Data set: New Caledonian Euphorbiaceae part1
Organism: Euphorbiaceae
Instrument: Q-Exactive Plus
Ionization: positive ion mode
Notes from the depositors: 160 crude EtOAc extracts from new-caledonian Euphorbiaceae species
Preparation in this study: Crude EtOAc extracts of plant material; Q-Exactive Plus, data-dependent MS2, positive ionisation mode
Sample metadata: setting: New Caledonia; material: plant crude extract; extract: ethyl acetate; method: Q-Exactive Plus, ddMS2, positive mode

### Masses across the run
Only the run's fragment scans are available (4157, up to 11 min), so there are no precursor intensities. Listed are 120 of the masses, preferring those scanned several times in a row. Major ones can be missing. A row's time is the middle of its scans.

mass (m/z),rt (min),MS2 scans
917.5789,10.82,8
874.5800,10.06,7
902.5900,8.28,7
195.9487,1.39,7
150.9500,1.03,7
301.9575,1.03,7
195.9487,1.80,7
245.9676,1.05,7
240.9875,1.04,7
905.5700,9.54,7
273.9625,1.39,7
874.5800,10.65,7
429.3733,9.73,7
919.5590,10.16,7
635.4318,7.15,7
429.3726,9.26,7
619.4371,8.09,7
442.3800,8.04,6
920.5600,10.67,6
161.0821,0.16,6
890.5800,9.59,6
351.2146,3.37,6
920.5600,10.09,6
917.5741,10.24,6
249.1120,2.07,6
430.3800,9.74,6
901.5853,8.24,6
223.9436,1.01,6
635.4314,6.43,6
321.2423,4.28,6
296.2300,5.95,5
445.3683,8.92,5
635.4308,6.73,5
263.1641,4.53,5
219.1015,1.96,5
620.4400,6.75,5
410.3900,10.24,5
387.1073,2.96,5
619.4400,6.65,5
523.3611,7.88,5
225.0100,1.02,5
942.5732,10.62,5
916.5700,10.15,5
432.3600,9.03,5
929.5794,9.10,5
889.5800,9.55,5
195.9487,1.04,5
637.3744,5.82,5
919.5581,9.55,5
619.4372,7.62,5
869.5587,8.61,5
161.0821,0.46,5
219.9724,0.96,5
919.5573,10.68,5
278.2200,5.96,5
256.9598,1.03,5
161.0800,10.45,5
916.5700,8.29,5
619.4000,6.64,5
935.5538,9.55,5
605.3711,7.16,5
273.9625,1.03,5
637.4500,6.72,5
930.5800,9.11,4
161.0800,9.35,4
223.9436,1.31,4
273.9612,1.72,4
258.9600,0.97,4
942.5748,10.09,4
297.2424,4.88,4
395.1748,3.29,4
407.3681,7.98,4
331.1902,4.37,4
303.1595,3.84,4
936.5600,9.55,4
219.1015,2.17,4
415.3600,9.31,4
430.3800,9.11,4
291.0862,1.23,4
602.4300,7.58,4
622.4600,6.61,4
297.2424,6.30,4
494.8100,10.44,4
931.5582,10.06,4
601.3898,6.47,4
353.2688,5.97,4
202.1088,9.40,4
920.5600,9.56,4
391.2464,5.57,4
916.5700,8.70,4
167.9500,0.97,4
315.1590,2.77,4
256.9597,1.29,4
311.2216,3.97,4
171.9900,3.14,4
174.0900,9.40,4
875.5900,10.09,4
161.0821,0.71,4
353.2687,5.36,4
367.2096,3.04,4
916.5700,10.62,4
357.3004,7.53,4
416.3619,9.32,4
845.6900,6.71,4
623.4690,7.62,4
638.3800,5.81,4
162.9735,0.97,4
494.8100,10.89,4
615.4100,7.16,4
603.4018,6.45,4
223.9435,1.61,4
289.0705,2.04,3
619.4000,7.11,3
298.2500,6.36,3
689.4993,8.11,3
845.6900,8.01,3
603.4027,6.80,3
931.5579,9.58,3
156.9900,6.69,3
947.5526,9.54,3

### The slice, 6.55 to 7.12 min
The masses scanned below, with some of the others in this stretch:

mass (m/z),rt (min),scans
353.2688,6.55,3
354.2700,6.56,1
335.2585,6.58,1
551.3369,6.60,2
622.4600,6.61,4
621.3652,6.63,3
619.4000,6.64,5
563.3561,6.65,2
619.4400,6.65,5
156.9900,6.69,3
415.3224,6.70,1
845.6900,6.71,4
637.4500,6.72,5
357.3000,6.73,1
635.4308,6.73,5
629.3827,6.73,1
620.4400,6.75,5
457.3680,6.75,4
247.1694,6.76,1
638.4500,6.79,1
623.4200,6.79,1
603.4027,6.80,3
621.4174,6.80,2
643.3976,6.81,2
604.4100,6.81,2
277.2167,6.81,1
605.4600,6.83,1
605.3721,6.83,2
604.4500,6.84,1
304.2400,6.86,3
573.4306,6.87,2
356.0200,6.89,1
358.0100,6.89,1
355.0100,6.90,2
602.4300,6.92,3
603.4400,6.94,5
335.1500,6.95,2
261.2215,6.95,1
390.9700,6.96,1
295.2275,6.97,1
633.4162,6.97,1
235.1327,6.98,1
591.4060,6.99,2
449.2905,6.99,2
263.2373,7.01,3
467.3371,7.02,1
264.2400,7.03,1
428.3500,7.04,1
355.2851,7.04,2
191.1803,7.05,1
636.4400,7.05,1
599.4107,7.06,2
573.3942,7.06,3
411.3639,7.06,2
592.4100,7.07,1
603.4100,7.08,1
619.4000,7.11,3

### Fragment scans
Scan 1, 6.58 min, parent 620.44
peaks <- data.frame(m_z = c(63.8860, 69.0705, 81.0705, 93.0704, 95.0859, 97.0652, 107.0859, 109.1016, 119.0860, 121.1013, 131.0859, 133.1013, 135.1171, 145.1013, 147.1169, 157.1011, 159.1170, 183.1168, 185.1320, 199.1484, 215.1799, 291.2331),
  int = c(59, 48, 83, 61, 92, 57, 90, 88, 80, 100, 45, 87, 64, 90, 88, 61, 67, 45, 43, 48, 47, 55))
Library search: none. Formula: undetermined. Small ions: 119.0860 C9H11+, 109.1016 C8H13+, 107.0859 C8H11+, 95.0859 C7H11+, 81.0705 C6H9+.

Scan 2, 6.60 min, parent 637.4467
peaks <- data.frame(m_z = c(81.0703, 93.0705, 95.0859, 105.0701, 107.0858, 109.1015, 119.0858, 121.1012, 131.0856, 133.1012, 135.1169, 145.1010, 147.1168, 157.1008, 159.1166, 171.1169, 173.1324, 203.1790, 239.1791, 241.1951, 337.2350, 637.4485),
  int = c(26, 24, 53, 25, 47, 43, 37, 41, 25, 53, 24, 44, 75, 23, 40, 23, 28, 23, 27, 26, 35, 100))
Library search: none. Formula: undetermined. Small ions: 173.1324 C13H17+, 119.0858 C9H11+, 109.1015 C8H13+, 107.0858 C8H11+, 95.0859 C7H11+.

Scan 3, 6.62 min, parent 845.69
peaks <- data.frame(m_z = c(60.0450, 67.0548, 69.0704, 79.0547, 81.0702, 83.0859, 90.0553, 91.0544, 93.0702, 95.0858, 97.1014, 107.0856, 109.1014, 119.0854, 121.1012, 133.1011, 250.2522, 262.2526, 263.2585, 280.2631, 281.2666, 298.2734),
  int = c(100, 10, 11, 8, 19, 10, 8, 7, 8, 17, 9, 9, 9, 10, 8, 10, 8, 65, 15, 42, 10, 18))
A weak lead: HexCer 42:1;O4, C48H93NO10, [M+H]+. What was isolated is the M+1 isotope of that ion.

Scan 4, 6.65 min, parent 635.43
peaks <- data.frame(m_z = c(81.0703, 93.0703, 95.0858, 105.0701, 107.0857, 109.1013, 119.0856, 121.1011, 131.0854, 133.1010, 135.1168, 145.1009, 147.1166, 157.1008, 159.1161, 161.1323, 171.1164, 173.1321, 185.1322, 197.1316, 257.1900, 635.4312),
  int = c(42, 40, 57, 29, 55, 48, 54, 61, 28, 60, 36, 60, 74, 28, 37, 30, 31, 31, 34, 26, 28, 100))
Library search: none. Formula: undetermined. Small ions: 119.0856 C9H11+, 109.1013 C8H13+, 107.0857 C8H11+, 95.0858 C7H11+, 81.0703 C6H9+.

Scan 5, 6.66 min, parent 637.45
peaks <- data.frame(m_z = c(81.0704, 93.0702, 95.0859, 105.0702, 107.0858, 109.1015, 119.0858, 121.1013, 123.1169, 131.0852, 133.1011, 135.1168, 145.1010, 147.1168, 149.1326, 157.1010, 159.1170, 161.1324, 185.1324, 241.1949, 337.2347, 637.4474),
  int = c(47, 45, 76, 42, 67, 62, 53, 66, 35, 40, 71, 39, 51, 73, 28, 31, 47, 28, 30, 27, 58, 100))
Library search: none. Formula: undetermined. Small ions: 119.0858 C9H11+, 109.1015 C8H13+, 107.0858 C8H11+, 95.0859 C7H11+, 81.0704 C6H9+.

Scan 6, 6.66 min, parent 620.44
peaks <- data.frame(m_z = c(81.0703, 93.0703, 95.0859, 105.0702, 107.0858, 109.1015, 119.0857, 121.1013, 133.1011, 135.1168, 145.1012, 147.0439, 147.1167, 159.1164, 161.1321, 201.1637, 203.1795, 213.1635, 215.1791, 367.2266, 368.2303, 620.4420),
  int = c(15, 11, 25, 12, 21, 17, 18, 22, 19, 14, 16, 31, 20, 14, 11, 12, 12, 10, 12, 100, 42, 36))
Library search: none. Formula: undetermined. Small ions: 119.0857 C9H11+, 109.1015 C8H13+, 107.0858 C8H11+, 95.0859 C7H11+, 81.0703 C6H9+.

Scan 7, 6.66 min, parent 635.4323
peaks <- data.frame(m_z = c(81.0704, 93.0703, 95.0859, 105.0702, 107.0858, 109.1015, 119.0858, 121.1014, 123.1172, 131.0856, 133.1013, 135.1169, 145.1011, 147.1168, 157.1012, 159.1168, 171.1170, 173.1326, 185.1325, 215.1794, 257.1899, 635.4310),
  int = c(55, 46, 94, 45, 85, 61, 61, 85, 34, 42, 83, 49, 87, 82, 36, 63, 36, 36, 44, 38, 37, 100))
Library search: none. Formula: undetermined. Small ions: 119.0858 C9H11+, 109.1015 C8H13+, 107.0858 C8H11+, 95.0859 C7H11+, 81.0704 C6H9+.

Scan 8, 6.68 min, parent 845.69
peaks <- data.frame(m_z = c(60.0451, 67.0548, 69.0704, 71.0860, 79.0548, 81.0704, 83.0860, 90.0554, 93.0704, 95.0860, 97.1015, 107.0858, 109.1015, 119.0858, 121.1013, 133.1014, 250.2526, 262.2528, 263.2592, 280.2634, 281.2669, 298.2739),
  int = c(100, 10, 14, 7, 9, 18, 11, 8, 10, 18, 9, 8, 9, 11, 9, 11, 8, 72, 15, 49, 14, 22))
Probably HexCer 42:1;O4, C48H93NO10, as [M+H]+. What was isolated is the M+1 isotope of that ion.

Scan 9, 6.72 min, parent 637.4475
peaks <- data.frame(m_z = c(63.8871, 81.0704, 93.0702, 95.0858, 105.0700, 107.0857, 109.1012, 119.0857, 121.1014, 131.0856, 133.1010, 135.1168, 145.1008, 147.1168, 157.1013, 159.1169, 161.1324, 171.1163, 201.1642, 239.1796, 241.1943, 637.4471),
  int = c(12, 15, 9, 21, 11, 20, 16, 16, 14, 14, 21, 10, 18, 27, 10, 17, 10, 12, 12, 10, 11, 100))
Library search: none. Formula: undetermined. Small ions: 119.0857 C9H11+, 109.1012 C8H13+, 107.0857 C8H11+, 95.0858 C7H11+, 81.0704 C6H9+.

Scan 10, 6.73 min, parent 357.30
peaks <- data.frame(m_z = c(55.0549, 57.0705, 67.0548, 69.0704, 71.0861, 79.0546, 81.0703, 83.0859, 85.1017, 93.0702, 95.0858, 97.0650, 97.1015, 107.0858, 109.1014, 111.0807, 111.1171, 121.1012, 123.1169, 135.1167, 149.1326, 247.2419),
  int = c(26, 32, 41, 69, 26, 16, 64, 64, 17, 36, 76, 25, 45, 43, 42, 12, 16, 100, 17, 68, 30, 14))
Fragments: 95.0858 C7H11+, 69.0704 C5H9+. [M+H]+ of MG 18:1, C21H40O4; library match, given at the level the spectrum supports. Double-bond position and branching are not determined. Compound class: monoacylglycerol.

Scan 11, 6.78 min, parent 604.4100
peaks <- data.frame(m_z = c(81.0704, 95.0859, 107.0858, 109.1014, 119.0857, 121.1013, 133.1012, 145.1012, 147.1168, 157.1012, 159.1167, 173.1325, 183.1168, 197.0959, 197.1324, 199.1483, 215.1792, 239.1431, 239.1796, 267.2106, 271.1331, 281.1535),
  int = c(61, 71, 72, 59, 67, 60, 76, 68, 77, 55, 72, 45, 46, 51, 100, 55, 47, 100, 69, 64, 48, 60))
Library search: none. Formula: undetermined. Small ions: 119.0857 C9H11+, 109.1014 C8H13+, 107.0858 C8H11+, 95.0859 C7H11+, 81.0704 C6H9+.

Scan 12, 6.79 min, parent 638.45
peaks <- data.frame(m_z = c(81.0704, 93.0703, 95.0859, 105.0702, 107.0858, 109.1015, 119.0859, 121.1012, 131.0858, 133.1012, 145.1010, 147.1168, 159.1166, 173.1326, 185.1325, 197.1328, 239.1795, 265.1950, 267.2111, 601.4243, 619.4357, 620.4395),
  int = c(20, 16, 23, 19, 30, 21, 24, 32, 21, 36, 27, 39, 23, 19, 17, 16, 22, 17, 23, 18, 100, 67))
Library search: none. Formula: undetermined. Small ions: 131.0858 C10H11+, 119.0859 C9H11+, 109.1015 C8H13+, 107.0858 C8H11+, 95.0859 C7H11+.

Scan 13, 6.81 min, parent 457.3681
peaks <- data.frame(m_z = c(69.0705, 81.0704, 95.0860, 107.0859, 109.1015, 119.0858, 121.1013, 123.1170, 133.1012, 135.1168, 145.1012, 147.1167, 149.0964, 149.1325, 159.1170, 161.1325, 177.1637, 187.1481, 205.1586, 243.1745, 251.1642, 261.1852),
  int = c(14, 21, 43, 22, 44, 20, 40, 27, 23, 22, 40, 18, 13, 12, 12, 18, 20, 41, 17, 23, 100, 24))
Fragment formulas: 261.1852 C17H25O2+, 251.1642 C15H23O3+, 187.1481 C14H19+, 123.1170 C9H15+, 109.1015 C8H13+, 95.0860 C7H11+. C30H49O3+ fits the precursor's mass; [M+H]+ of C30H48O3. Structure not assigned.

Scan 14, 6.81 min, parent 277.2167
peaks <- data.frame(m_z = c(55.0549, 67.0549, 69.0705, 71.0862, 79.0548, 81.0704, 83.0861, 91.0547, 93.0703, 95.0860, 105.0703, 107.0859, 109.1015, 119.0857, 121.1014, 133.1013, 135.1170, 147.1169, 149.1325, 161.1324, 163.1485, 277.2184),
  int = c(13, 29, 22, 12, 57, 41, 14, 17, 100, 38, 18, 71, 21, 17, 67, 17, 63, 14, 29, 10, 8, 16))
Fragments: 107.0859 C8H11+, 95.0860 C7H11+, 93.0703 C7H9+, 81.0704 C6H9+, 79.0548 C6H7+, 67.0549 C5H7+. FA 18:3;O, C18H30O3, [M+H-H2O]+ (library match). Compound class: fatty acid.

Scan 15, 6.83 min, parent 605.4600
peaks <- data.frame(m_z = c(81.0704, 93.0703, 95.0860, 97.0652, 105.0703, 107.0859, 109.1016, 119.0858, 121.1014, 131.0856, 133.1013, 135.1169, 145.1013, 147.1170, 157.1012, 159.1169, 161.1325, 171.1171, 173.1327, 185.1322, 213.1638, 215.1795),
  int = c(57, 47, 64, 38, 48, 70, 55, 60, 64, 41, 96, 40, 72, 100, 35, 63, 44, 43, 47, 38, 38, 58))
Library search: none. Formula: undetermined. Small ions: 119.0858 C9H11+, 109.1016 C8H13+, 107.0859 C8H11+, 95.0860 C7H11+, 81.0704 C6H9+.

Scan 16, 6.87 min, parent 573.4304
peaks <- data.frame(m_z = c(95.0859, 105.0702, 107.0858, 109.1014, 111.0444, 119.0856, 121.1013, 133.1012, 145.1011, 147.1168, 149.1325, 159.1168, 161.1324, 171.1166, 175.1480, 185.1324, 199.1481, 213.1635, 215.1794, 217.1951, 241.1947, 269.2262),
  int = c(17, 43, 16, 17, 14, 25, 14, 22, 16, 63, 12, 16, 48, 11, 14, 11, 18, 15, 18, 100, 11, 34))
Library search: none. Formula: undetermined. Small ions: 161.1324 C12H17+, 119.0856 C9H11+, 109.1014 C8H13+, 105.0702 C8H9+, 95.0859 C7H11+.

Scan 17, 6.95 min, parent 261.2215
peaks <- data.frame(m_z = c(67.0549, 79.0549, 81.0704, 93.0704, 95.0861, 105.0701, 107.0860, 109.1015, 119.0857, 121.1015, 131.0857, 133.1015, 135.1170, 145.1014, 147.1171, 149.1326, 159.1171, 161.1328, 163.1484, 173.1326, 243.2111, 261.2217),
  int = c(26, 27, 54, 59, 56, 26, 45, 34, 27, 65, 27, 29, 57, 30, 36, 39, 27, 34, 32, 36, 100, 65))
Fragment formulas: 243.2111 C18H27+, 93.0704 C7H9+. FA 18:3, C18H30O2, [M+H-H2O]+ (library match). Belongs to fatty acid.

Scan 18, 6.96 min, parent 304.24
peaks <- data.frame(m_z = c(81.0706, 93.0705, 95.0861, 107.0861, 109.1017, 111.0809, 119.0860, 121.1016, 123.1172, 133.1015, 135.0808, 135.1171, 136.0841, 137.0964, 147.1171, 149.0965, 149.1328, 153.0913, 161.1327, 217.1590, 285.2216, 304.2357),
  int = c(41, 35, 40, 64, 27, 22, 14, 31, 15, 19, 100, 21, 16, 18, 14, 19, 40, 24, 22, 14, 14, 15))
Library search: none. Formula: undetermined. Small ions: 149.1328 C11H17+, 135.0808 C9H11O+, 107.0861 C8H11+, 95.0861 C7H11+, 81.0706 C6H9+.

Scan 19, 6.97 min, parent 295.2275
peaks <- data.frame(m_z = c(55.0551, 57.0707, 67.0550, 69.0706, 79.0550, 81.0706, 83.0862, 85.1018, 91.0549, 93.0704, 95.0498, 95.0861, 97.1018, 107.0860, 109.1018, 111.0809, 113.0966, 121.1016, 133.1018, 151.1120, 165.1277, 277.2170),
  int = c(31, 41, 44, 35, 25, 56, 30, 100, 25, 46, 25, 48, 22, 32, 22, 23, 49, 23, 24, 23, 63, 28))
Fragment formulas: 165.1277 C11H17O+, 113.0966 C7H13O+, 85.1018 C6H13+, 81.0706 C6H9+. FA 18:3;O, C18H30O3, [M+H]+ (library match). The places of the oxygens and of any double bond are not determined. Belongs to fatty acid.

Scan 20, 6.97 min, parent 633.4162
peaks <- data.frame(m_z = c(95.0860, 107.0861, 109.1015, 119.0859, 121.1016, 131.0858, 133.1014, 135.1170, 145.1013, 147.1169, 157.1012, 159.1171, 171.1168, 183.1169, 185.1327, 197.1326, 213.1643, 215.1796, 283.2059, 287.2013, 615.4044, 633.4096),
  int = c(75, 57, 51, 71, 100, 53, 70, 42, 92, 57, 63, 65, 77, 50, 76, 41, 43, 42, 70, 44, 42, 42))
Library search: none. Formula: undetermined. Small ions: 171.1168 C13H15+, 157.1012 C12H13+, 119.0859 C9H11+, 107.0861 C8H11+, 95.0860 C7H11+.

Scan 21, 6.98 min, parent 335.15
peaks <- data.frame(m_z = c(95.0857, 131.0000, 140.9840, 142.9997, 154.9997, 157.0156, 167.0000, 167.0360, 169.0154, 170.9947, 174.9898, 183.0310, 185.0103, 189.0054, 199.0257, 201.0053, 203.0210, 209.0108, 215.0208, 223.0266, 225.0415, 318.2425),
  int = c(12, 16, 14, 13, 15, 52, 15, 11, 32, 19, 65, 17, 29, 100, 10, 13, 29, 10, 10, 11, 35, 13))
Likely nickel adduct ion: NiC16H27N3O+.

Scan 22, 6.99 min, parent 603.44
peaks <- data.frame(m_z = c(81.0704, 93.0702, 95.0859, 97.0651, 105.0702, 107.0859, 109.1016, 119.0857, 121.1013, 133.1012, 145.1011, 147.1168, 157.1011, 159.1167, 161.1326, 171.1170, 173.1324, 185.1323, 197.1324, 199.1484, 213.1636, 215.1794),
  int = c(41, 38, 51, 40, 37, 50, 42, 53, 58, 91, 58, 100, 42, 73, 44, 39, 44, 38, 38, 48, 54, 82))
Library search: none. Formula: undetermined. Small ions: 173.1324 C13H17+, 161.1326 C12H17+, 119.0857 C9H11+, 107.0859 C8H11+, 95.0859 C7H11+.

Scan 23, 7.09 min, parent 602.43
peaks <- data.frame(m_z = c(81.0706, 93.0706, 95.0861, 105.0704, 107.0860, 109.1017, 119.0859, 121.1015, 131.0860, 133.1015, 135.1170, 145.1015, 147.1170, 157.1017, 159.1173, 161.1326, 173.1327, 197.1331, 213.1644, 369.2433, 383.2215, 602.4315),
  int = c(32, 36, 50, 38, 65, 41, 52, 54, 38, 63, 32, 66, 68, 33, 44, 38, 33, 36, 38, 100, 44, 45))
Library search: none. Formula: undetermined. Small ions: 161.1326 C12H17+, 119.0859 C9H11+, 109.1017 C8H13+, 107.0860 C8H11+, 95.0861 C7H11+.

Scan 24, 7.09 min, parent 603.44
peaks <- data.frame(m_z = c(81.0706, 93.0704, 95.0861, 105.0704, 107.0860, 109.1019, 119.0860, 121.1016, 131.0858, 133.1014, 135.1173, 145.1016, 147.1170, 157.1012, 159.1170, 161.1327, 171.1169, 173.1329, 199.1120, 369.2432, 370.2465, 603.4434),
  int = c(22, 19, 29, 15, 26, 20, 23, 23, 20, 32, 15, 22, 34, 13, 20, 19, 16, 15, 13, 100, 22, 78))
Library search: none. Formula: undetermined. Small ions: 119.0860 C9H11+, 109.1019 C8H13+, 107.0860 C8H11+, 95.0861 C7H11+, 81.0706 C6H9+.

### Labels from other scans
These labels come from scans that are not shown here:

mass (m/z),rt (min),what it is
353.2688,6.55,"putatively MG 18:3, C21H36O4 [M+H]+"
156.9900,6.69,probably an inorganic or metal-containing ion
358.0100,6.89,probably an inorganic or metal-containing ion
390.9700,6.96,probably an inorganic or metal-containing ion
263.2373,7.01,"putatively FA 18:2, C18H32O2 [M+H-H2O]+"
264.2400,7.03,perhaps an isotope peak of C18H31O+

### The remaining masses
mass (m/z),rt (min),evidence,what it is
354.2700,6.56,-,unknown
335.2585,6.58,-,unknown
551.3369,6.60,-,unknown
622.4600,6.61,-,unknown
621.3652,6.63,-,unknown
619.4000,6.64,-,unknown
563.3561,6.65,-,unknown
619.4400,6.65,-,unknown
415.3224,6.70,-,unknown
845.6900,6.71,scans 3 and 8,perhaps an isotope peak of C48H94NO10+
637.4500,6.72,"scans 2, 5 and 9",unknown
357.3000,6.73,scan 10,"putatively MG 18:1, C21H40O4 [M+H]+"
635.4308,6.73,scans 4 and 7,unknown
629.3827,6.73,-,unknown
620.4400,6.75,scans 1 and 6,unknown
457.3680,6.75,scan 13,probably C30H48O3 [M+H]+
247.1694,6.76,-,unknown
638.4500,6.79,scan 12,unknown
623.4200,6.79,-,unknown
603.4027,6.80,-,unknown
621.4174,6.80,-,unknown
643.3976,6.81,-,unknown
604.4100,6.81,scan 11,unknown
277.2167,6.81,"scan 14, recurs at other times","putatively FA 18:3;O, C18H30O3 [M+H-H2O]+ (perhaps background, or a peak's tail)"
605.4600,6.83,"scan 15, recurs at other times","unknown (perhaps background, or a peak's tail)"
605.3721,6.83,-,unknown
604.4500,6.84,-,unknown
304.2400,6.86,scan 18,unknown
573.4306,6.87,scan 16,unknown
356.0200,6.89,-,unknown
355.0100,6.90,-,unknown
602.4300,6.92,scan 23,unknown
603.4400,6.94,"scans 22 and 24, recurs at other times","unknown (perhaps background, or a peak's tail)"
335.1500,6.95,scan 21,probably a nickel adduct ion
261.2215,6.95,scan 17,"putatively FA 18:3, C18H30O2 [M+H-H2O]+"
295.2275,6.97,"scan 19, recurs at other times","putatively FA 18:3;O, C18H30O3 [M+H]+ (perhaps background, or a peak's tail)"
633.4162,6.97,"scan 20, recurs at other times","unknown (perhaps background, or a peak's tail)"
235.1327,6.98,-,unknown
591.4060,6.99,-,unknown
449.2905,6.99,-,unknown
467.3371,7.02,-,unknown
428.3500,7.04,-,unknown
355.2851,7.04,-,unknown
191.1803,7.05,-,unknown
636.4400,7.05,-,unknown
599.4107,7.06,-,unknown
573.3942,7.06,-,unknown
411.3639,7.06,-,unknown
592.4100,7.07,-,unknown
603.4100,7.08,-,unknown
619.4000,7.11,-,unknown